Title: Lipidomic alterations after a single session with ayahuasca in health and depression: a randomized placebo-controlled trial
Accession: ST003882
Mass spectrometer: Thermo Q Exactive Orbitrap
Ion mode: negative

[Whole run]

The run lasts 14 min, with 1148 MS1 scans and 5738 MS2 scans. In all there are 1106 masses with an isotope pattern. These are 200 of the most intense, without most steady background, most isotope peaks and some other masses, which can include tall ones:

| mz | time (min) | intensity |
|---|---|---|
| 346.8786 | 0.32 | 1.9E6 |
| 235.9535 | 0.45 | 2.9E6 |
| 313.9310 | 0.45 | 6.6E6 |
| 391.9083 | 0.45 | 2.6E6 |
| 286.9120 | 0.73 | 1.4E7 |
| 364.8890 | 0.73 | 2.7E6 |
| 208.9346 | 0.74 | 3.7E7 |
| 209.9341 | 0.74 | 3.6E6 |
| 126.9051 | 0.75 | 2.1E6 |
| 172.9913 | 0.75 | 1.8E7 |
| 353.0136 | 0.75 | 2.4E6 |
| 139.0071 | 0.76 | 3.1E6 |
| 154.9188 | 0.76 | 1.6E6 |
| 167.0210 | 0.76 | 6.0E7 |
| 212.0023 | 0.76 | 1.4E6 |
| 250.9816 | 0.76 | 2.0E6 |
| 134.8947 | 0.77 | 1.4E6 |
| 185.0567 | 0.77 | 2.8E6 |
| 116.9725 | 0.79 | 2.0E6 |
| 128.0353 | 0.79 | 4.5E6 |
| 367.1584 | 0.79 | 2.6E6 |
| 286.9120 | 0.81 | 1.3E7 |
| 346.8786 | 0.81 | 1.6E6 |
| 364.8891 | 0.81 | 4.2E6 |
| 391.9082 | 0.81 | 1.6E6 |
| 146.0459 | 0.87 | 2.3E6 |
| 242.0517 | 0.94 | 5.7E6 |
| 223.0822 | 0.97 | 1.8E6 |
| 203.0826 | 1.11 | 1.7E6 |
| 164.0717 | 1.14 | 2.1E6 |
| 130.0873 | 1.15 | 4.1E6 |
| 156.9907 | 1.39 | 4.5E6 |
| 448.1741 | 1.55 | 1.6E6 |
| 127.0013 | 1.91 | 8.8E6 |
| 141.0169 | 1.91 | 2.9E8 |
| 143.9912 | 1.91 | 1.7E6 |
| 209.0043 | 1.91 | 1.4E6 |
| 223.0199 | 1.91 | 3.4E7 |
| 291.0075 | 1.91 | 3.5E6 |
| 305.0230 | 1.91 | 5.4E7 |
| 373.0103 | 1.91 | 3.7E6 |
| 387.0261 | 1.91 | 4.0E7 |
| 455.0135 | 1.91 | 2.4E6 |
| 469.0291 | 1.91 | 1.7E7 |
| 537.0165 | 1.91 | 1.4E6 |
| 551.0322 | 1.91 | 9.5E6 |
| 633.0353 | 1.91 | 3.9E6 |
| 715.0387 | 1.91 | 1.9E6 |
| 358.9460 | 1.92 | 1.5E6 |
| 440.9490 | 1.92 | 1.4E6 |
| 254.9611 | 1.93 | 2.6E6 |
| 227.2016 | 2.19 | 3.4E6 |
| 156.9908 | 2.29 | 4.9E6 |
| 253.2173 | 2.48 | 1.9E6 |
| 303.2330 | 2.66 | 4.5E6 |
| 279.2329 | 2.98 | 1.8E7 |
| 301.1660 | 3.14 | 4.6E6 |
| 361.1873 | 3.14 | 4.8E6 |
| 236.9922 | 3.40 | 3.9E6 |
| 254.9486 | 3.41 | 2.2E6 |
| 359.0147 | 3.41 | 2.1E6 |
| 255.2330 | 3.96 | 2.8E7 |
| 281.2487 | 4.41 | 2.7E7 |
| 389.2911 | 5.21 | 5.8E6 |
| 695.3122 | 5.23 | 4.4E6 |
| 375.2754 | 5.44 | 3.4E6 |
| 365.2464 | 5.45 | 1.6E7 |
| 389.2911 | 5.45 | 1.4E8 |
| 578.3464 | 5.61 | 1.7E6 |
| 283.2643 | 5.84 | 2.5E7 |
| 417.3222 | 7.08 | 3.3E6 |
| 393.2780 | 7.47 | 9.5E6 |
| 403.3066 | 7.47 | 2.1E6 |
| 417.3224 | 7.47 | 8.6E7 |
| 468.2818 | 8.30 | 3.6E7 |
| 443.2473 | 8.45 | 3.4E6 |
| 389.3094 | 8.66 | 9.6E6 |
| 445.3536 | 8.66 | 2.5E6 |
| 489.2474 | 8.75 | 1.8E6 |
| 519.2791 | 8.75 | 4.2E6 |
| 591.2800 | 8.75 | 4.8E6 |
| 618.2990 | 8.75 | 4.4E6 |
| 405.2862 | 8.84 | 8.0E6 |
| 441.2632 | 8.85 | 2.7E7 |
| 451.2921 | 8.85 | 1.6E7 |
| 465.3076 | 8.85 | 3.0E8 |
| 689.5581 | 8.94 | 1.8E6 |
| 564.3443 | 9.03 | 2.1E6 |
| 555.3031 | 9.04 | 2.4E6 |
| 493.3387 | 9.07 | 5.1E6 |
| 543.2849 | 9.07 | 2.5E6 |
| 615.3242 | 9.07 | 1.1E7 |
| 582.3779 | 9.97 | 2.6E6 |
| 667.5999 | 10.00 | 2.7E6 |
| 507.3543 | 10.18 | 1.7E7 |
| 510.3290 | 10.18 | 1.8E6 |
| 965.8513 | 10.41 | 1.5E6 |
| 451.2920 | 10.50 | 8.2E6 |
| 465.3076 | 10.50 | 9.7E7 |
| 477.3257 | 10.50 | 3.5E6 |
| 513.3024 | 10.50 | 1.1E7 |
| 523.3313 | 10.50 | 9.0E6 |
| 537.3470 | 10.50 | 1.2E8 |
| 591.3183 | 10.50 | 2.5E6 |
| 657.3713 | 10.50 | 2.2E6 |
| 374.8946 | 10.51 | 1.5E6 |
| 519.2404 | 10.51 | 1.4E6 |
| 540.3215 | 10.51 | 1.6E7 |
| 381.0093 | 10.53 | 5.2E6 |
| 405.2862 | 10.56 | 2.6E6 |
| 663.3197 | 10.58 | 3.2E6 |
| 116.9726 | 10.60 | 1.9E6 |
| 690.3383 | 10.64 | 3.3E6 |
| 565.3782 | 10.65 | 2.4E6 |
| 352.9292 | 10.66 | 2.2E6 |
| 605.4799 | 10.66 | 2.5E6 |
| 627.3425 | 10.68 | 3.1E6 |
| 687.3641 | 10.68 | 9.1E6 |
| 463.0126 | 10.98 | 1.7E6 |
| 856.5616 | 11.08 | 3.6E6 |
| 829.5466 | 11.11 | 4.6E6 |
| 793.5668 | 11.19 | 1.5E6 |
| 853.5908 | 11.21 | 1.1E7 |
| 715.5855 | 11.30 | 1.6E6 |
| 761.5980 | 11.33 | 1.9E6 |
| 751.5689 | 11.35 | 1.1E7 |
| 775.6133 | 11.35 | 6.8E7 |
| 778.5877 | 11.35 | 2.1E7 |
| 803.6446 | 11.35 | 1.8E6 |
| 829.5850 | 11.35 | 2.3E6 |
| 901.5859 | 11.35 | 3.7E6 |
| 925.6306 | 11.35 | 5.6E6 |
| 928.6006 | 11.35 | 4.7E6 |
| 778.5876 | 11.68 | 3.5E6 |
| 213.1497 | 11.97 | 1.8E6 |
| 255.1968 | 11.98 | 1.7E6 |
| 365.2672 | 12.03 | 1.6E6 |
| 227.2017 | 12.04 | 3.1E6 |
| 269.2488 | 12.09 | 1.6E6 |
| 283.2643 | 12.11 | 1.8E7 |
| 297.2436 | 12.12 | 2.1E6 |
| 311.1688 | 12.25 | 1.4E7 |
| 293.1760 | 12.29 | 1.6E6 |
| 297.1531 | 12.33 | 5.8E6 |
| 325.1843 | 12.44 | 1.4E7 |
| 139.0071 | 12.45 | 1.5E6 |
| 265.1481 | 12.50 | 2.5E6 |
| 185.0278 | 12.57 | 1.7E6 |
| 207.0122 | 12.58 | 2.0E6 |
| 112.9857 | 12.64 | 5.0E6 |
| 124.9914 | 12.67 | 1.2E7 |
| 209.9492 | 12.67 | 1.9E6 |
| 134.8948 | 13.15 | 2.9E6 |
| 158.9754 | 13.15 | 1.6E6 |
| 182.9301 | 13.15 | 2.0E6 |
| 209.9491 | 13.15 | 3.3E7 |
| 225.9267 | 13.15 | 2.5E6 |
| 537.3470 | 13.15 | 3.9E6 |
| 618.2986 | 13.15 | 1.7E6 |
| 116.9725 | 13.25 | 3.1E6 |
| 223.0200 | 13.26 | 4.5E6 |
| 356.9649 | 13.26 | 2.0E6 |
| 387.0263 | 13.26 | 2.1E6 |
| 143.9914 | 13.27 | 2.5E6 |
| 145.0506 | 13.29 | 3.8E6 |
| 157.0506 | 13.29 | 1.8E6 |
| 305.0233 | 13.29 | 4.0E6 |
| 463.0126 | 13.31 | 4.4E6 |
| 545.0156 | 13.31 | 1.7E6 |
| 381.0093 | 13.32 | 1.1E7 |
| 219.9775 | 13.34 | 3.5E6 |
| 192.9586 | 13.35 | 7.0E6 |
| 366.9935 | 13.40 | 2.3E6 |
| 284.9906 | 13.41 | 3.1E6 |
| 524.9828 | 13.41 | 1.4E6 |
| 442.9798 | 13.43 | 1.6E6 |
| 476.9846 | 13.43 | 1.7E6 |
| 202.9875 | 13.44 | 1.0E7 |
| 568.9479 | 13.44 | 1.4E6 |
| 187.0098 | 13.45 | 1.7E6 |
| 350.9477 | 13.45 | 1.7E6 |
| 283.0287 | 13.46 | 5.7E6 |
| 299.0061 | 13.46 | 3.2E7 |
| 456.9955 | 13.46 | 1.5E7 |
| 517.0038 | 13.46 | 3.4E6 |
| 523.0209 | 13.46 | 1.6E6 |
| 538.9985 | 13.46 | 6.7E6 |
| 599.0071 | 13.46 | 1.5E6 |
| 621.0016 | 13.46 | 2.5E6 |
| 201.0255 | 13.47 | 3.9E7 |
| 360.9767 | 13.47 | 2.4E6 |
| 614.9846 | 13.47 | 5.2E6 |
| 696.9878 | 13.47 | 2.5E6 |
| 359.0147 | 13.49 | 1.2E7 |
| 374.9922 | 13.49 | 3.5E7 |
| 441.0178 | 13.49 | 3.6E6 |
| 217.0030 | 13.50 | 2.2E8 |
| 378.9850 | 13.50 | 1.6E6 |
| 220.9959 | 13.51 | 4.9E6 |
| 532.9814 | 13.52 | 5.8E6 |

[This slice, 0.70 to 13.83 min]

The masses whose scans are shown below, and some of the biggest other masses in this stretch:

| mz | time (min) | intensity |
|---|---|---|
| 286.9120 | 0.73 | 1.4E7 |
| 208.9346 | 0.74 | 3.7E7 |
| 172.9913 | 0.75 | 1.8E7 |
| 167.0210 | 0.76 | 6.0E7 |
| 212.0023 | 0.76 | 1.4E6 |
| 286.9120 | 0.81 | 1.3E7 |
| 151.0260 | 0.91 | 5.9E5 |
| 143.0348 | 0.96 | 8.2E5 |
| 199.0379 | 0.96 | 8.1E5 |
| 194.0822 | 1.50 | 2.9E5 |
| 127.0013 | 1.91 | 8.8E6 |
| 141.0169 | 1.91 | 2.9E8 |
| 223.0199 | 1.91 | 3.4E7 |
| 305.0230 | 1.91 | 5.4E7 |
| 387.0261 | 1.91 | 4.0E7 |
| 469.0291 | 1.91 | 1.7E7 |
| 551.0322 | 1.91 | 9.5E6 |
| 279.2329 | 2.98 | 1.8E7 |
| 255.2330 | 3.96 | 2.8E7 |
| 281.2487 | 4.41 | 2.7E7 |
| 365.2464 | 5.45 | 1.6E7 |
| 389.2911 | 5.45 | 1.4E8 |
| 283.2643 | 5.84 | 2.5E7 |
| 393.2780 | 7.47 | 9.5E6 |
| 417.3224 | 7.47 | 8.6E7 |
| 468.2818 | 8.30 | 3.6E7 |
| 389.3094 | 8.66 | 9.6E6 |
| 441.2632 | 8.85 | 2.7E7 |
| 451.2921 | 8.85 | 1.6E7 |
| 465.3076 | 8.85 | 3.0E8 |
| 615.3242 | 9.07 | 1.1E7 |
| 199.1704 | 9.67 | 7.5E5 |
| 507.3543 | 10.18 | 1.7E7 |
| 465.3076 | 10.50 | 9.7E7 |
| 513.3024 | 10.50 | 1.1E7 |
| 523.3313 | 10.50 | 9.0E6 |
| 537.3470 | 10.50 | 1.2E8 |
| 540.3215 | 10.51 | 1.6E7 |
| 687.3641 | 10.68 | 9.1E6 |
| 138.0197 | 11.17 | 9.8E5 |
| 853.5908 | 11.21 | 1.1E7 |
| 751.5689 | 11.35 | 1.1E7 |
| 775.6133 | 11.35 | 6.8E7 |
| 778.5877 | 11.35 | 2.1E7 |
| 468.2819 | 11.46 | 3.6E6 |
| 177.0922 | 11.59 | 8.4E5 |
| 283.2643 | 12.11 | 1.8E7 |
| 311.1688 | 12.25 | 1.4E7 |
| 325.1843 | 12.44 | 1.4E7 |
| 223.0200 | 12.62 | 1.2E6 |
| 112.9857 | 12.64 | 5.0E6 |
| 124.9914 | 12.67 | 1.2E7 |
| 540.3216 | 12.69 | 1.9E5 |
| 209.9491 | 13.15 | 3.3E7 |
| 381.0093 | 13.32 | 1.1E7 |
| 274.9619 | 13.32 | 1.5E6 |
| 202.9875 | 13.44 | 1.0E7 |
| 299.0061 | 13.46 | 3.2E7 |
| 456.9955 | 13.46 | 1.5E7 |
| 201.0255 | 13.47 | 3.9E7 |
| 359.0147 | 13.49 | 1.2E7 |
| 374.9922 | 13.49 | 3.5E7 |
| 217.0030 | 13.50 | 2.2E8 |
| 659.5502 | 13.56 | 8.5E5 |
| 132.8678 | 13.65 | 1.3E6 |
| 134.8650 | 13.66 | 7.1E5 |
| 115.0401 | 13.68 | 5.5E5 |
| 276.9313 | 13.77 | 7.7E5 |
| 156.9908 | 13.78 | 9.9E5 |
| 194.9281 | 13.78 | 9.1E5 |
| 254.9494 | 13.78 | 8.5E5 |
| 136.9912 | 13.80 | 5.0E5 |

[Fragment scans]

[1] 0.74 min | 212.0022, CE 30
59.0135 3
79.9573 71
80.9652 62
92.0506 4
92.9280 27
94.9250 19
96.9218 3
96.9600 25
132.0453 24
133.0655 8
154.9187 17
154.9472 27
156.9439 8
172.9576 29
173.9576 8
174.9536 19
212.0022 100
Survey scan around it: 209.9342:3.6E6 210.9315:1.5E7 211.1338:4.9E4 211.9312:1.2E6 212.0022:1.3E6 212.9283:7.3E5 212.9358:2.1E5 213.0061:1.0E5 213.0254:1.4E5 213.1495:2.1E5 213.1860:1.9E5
Likely Indoxyl sulfate, O=S(=O)(O)Oc1c[nH]c2ccccc12 (C8H7NO4S, [M-H]-). (p = 0.81).
Ranked candidates for C8H7NO4S [M-H]-: 0.81 Indoxyl sulfate, O=S(=O)(O)Oc1c[nH]c2ccccc12; 0.19 not listed
Peaks: 80.9652 HO3S-; 92.0506 C6H6N-; 96.9600 HO4S- hydrogen sulfate; 132.0453 C8H6NO- (*Oc1c[nH]c2ccccc12); 212.0022 C8H6NO4S- (precursor)

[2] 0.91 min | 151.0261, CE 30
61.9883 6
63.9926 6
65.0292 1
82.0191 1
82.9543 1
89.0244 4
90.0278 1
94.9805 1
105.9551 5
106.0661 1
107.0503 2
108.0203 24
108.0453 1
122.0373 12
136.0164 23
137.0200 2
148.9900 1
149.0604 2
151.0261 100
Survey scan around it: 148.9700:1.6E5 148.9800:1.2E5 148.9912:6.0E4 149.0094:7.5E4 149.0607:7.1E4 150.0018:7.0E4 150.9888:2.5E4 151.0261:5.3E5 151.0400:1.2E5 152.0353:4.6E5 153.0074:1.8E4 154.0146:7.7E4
Ion formula C5H3N4O2-; adduct and structure open.

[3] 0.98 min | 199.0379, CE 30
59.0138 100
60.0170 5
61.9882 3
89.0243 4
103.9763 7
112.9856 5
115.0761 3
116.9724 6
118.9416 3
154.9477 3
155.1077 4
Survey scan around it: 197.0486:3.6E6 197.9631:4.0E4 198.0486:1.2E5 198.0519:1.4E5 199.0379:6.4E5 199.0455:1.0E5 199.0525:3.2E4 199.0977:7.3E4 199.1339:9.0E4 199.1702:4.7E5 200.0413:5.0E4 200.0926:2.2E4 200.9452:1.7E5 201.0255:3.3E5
By mass alone: 59.0138 C2H3O2-. Ranked ion formulas (unconfirmed): C5H12O6P-, score 0.27; C6H12ClO5-, score 0.14. The spectrum may be mixed.

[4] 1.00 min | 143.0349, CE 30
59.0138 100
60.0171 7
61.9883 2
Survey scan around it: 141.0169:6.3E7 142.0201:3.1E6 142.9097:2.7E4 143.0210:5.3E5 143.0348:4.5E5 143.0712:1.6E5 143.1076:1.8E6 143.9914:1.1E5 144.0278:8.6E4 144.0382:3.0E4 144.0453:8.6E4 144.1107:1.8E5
C6H7O4-; most likely C6H8O4 as [M-H]-. No structure assigned. (p = 0.75) The spectrum may be mixed.
Ranked candidates for C6H8O4 [M-H]-: 0.14 2-(acetyloxymethyl)prop-2-enoic acid, C=C(COC(C)=O)C(=O)O; 0.04 2,3-dihydroxypent-4-ynyl formate, C#CC(O)C(O)COC=O; 0.82 not listed
Peaks: 59.0138 C2H3O2- loss of C4H4O2

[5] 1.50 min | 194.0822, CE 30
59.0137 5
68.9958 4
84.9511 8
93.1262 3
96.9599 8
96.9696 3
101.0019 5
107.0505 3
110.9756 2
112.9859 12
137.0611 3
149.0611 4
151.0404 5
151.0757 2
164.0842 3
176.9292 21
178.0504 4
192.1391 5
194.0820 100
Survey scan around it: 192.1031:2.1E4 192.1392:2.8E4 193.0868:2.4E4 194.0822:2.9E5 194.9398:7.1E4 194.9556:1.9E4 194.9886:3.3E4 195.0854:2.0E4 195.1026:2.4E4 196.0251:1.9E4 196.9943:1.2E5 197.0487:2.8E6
C10H12NO3-; most likely C10H13NO3 as [M-H]-. No structure assigned.

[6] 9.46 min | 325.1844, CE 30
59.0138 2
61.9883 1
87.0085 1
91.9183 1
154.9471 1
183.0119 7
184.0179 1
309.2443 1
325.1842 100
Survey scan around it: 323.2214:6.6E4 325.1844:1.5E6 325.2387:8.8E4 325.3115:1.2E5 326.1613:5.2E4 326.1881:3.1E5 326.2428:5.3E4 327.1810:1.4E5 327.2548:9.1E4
C18H29O3S-; most likely C18H30O3S as [M-H]-. No structure assigned. (p = 0.70). Class: Benzene and substituted derivatives.
Ranked candidates for C18H30O3S [M-H]-: 0.12 4-dodecan-3-ylbenzenesulfonic acid, CCCCCCCCCC(CC)c1ccc(S(=O)(=O)O)cc1; 0.07 Dodecylbenzenesulfonic acid, CCCCCCCCCCCCc1ccc(S(=O)(=O)O)cc1; 0.07 4-dodecan-2-ylbenzenesulfonic acid, CCCCCCCCCCC(C)c1ccc(S(=O)(=O)O)cc1; 0.06 4-dodecan-6-ylbenzenesulfonic acid, CCCCCCC(CCCCC)c1ccc(S(=O)(=O)O)cc1; 0.05 4-dodecan-5-ylbenzenesulfonic acid, CCCCCCCC(CCCC)c1ccc(S(=O)(=O)O)cc1; 0.63 not listed
Peaks: 59.0138 C2H3O2-; 87.0085 C3H3O3-; 183.0119 C8H7O3S-; 325.1842 C18H29O3S- (precursor)

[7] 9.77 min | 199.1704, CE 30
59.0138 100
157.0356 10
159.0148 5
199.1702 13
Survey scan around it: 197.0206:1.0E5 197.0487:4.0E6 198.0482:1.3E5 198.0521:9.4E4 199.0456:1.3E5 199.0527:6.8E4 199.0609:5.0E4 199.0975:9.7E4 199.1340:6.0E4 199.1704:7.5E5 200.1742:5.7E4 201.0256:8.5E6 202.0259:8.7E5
C12H23O2-; most likely C12H24O2 as [M-H]-. No structure assigned. (p = 0.71).
Peaks: 59.0138 C2H3O2-; 199.1702 C12H23O2- (precursor)

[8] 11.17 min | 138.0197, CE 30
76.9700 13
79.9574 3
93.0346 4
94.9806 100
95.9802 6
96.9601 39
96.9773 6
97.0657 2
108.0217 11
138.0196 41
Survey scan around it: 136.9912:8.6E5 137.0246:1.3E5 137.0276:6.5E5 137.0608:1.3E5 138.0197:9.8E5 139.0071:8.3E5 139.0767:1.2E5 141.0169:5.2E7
Ion formula C6H4NO3-; adduct and structure open. Much of the strong signal is not assigned to this ion.

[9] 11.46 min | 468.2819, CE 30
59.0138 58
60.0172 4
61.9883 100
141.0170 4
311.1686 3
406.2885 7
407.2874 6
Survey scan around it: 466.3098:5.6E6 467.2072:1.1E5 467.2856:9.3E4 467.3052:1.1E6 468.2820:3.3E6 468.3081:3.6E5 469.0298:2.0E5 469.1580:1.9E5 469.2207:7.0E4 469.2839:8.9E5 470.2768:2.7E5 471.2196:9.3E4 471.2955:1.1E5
By mass alone: 59.0138 C2H3O2-. Ranked ion formulas (unconfirmed): C21H42NO10-, score 0.81.

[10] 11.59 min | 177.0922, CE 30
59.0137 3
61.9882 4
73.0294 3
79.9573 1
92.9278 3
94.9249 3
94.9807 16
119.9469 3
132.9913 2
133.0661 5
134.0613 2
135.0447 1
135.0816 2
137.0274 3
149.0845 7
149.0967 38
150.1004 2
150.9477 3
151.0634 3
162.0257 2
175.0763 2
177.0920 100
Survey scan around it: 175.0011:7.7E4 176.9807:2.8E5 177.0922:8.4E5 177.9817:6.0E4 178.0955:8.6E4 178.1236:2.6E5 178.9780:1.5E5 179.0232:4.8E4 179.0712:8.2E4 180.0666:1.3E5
C11H13O2-; most likely C11H14O2 as [M-H]-. No structure assigned. (p = 0.87).
Peaks: 59.0137 C2H3O2-; 73.0294 C3H5O2-; 133.0661 C9H9O- loss of C2H4O; 135.0816 C9H11O- loss of C2H2O; 149.0967 C10H13O- loss of CO; 177.0920 C11H13O2- (precursor)

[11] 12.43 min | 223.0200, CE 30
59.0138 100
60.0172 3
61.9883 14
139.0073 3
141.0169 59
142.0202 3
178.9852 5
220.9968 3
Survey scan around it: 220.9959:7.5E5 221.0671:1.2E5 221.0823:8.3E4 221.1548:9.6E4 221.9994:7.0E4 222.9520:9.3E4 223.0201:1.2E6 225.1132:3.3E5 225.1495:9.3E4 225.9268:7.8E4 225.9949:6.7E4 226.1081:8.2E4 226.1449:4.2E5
Probably not a sample metabolite as such: salt cluster ion, C6H9O6Na2-. (p = 0.97)

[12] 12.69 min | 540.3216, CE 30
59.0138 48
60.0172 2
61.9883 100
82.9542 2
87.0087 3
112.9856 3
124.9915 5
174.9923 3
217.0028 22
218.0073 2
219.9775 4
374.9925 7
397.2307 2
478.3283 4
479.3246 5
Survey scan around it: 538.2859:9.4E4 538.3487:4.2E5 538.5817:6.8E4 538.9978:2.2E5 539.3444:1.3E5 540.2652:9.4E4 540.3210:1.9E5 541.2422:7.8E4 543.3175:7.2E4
By mass alone: 59.0138 C2H3O2-. Ranked ion formulas (unconfirmed): C25H50NO9S-, score 0.42.

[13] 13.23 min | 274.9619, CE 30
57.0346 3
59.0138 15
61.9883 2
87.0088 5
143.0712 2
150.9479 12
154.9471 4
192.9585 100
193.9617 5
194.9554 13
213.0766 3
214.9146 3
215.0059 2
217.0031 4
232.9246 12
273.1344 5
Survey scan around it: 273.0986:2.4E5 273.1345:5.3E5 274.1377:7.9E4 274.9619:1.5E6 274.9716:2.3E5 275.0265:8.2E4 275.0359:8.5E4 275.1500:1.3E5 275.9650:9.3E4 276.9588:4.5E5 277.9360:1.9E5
By mass alone: 59.0138 C2H3O2-.

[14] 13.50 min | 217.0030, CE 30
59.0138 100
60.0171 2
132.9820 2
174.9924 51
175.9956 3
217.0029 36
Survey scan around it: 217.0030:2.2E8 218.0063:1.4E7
Neutral losses: C2H2O to 174.9924. By mass alone: 59.0138 C2H3O2-.

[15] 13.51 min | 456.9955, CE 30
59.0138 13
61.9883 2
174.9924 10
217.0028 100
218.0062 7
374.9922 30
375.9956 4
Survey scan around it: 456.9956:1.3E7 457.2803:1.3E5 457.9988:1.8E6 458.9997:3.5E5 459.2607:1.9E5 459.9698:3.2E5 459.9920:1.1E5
Reads as metal adduct ion. (p = 0.57)

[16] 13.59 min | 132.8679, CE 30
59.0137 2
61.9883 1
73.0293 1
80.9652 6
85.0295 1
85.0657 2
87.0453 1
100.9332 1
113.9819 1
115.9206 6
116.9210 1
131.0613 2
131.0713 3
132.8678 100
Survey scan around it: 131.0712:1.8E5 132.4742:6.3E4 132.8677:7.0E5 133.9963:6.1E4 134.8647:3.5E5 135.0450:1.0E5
Not annotated.

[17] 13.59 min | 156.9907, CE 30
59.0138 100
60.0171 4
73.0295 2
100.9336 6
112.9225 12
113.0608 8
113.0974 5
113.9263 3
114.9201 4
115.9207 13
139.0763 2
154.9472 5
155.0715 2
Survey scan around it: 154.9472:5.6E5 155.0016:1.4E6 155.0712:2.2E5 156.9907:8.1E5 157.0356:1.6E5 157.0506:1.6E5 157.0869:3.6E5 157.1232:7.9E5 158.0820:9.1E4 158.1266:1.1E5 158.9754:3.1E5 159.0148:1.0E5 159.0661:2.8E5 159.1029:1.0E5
Neutral losses: H3PO4 to 59.0138. By mass alone: 59.0138 C2H3O2-. The spectrum may be mixed.

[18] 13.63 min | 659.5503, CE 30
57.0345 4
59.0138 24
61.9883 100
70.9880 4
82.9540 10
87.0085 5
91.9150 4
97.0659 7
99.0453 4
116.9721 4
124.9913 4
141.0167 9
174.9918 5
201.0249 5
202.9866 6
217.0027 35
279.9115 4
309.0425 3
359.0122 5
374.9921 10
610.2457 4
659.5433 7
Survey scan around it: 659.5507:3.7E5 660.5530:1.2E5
By mass alone: 97.0659 C6H9O-, 59.0138 C2H3O2-. Ranked ion formulas (unconfirmed): C37H76N2O5P-, score 0.32.

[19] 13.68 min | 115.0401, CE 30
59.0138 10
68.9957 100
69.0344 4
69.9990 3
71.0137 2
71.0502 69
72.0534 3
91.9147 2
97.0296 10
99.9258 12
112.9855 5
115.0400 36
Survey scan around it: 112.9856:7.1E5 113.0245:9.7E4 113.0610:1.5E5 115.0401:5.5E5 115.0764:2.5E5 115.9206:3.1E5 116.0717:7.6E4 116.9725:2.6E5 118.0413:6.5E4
C5H7O3-; most likely C5H8O3 as [M-H]-. No structure assigned.

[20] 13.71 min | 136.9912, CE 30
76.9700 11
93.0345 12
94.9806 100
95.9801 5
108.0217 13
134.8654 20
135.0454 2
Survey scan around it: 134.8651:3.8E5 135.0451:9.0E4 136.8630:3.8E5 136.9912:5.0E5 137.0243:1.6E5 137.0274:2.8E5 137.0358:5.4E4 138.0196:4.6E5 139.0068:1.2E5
Reads as inorganic or metal-containing ion. (p = 0.80) The spectrum may be mixed.

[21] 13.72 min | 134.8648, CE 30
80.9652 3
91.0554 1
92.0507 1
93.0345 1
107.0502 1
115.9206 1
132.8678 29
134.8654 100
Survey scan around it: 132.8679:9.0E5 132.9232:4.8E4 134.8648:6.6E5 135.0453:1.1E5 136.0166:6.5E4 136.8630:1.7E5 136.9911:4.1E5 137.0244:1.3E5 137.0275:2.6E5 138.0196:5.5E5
Reads as inorganic or metal-containing ion. (p = 0.80)

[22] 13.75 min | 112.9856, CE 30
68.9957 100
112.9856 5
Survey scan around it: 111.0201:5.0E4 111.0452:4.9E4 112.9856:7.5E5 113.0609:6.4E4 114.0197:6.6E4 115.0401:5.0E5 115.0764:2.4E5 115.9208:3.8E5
Tentatively Trifluoroacetic acid, O=C(O)C(F)(F)F or a related isomer (C2HF3O2, [M-H]-). (p = 0.52).
Ranked candidates for C2HF3O2 [M-H]-: 0.49 Trifluoroacetic acid, O=C(O)C(F)(F)F; 0.51 not listed
Peaks: 68.9957 CF3- loss of CO2; 112.9856 C2F3O2- (precursor)

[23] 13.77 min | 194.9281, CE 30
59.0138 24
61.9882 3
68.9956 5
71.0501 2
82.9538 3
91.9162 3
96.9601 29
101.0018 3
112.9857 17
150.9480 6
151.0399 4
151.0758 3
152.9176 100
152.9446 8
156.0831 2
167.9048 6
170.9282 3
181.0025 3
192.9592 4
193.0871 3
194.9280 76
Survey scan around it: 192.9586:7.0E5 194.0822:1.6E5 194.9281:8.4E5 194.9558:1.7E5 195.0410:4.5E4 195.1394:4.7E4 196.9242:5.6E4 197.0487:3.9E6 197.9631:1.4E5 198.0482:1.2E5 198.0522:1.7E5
Reads as inorganic or metal-containing ion. (p = 0.80)

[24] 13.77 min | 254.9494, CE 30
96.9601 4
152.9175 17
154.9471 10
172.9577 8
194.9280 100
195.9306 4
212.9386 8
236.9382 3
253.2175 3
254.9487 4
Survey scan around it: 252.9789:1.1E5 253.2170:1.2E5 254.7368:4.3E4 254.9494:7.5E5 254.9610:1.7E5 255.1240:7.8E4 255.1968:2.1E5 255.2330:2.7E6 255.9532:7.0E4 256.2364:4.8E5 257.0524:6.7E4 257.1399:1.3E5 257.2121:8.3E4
Reads as inorganic or metal-containing ion. (p = 0.80) The spectrum may be mixed.

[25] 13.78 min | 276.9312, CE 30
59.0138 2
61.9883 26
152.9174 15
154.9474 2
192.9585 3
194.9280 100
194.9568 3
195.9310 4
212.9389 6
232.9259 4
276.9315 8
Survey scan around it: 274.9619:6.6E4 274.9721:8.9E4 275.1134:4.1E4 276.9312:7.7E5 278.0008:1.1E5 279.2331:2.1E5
Reads as inorganic or metal-containing ion. (p = 0.80)

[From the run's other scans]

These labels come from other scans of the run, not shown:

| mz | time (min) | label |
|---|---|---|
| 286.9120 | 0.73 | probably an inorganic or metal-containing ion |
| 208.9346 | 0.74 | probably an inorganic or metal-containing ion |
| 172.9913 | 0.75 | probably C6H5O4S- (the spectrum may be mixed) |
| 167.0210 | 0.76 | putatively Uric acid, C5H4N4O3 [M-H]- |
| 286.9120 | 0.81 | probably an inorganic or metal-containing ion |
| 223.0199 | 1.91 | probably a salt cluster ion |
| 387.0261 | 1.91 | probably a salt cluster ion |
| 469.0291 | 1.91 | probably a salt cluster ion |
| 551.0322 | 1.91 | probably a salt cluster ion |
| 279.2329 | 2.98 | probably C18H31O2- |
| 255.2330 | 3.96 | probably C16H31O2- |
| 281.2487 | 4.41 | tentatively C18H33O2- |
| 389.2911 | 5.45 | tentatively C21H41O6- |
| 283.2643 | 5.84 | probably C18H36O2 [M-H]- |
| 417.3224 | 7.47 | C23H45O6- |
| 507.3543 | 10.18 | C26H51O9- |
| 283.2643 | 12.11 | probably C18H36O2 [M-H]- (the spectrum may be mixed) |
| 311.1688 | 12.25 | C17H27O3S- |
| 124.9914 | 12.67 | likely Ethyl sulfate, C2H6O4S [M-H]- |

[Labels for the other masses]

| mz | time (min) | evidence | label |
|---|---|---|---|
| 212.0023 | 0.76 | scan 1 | likely Indoxyl sulfate, C8H7NO4S [M-H]- |
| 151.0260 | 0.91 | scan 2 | probably C5H3N4O2- |
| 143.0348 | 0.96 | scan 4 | probably C6H8O4 [M-H]- (the spectrum may be mixed) |
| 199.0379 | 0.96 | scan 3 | unknown |
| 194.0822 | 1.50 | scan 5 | probably C10H13NO3 [M-H]- |
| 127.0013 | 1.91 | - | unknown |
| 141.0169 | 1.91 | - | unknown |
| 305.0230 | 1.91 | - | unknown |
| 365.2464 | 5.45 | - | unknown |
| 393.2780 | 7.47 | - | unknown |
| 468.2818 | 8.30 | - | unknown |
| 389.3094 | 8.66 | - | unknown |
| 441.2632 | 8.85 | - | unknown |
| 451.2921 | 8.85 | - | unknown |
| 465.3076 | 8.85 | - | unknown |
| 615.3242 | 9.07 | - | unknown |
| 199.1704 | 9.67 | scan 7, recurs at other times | probably C12H24O2 [M-H]- (perhaps background, or a peak's tail) |
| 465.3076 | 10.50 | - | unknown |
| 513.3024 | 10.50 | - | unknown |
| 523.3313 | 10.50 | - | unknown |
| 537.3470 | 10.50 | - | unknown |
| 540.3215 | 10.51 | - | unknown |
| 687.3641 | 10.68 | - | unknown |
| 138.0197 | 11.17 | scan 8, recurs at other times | probably C6H4NO3- (the spectrum may be mixed) (perhaps background, or a peak's tail) |
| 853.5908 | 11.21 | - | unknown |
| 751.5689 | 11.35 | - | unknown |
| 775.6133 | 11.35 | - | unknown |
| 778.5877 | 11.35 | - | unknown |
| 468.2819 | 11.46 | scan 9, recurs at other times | unknown (perhaps background, or a peak's tail) |
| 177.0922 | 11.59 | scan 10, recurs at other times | probably C11H14O2 [M-H]- (perhaps background, or a peak's tail) |
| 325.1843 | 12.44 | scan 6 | probably C18H30O3S [M-H]- |
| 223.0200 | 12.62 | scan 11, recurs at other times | probably a salt cluster ion (perhaps background, or a peak's tail) |
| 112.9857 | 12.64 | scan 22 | tentatively Trifluoroacetic acid or an isomer, C2HF3O2 [M-H]-, usually a lab contaminant |
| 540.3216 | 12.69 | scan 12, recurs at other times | unknown (perhaps background, or a peak's tail) |
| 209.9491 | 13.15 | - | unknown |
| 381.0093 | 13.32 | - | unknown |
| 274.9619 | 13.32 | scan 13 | unknown |
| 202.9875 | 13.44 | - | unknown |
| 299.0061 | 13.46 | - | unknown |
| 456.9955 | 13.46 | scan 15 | probably a metal adduct ion |
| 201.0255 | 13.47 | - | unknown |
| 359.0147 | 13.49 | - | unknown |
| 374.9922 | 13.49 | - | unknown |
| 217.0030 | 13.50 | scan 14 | unknown |
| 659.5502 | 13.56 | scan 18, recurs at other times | unknown (perhaps background, or a peak's tail) |
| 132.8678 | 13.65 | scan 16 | unknown |
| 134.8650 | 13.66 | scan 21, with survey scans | probably an isotope peak of 132.8678 |
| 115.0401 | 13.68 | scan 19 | probably C5H8O3 [M-H]- |
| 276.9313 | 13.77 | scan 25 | probably an inorganic or metal-containing ion |
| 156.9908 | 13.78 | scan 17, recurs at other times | unknown (perhaps background, or a peak's tail) |
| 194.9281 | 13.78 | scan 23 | probably an inorganic or metal-containing ion |
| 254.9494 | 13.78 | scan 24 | probably an inorganic or metal-containing ion |
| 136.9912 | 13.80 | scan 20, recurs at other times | probably an inorganic or metal-containing ion (perhaps background, or a peak's tail) |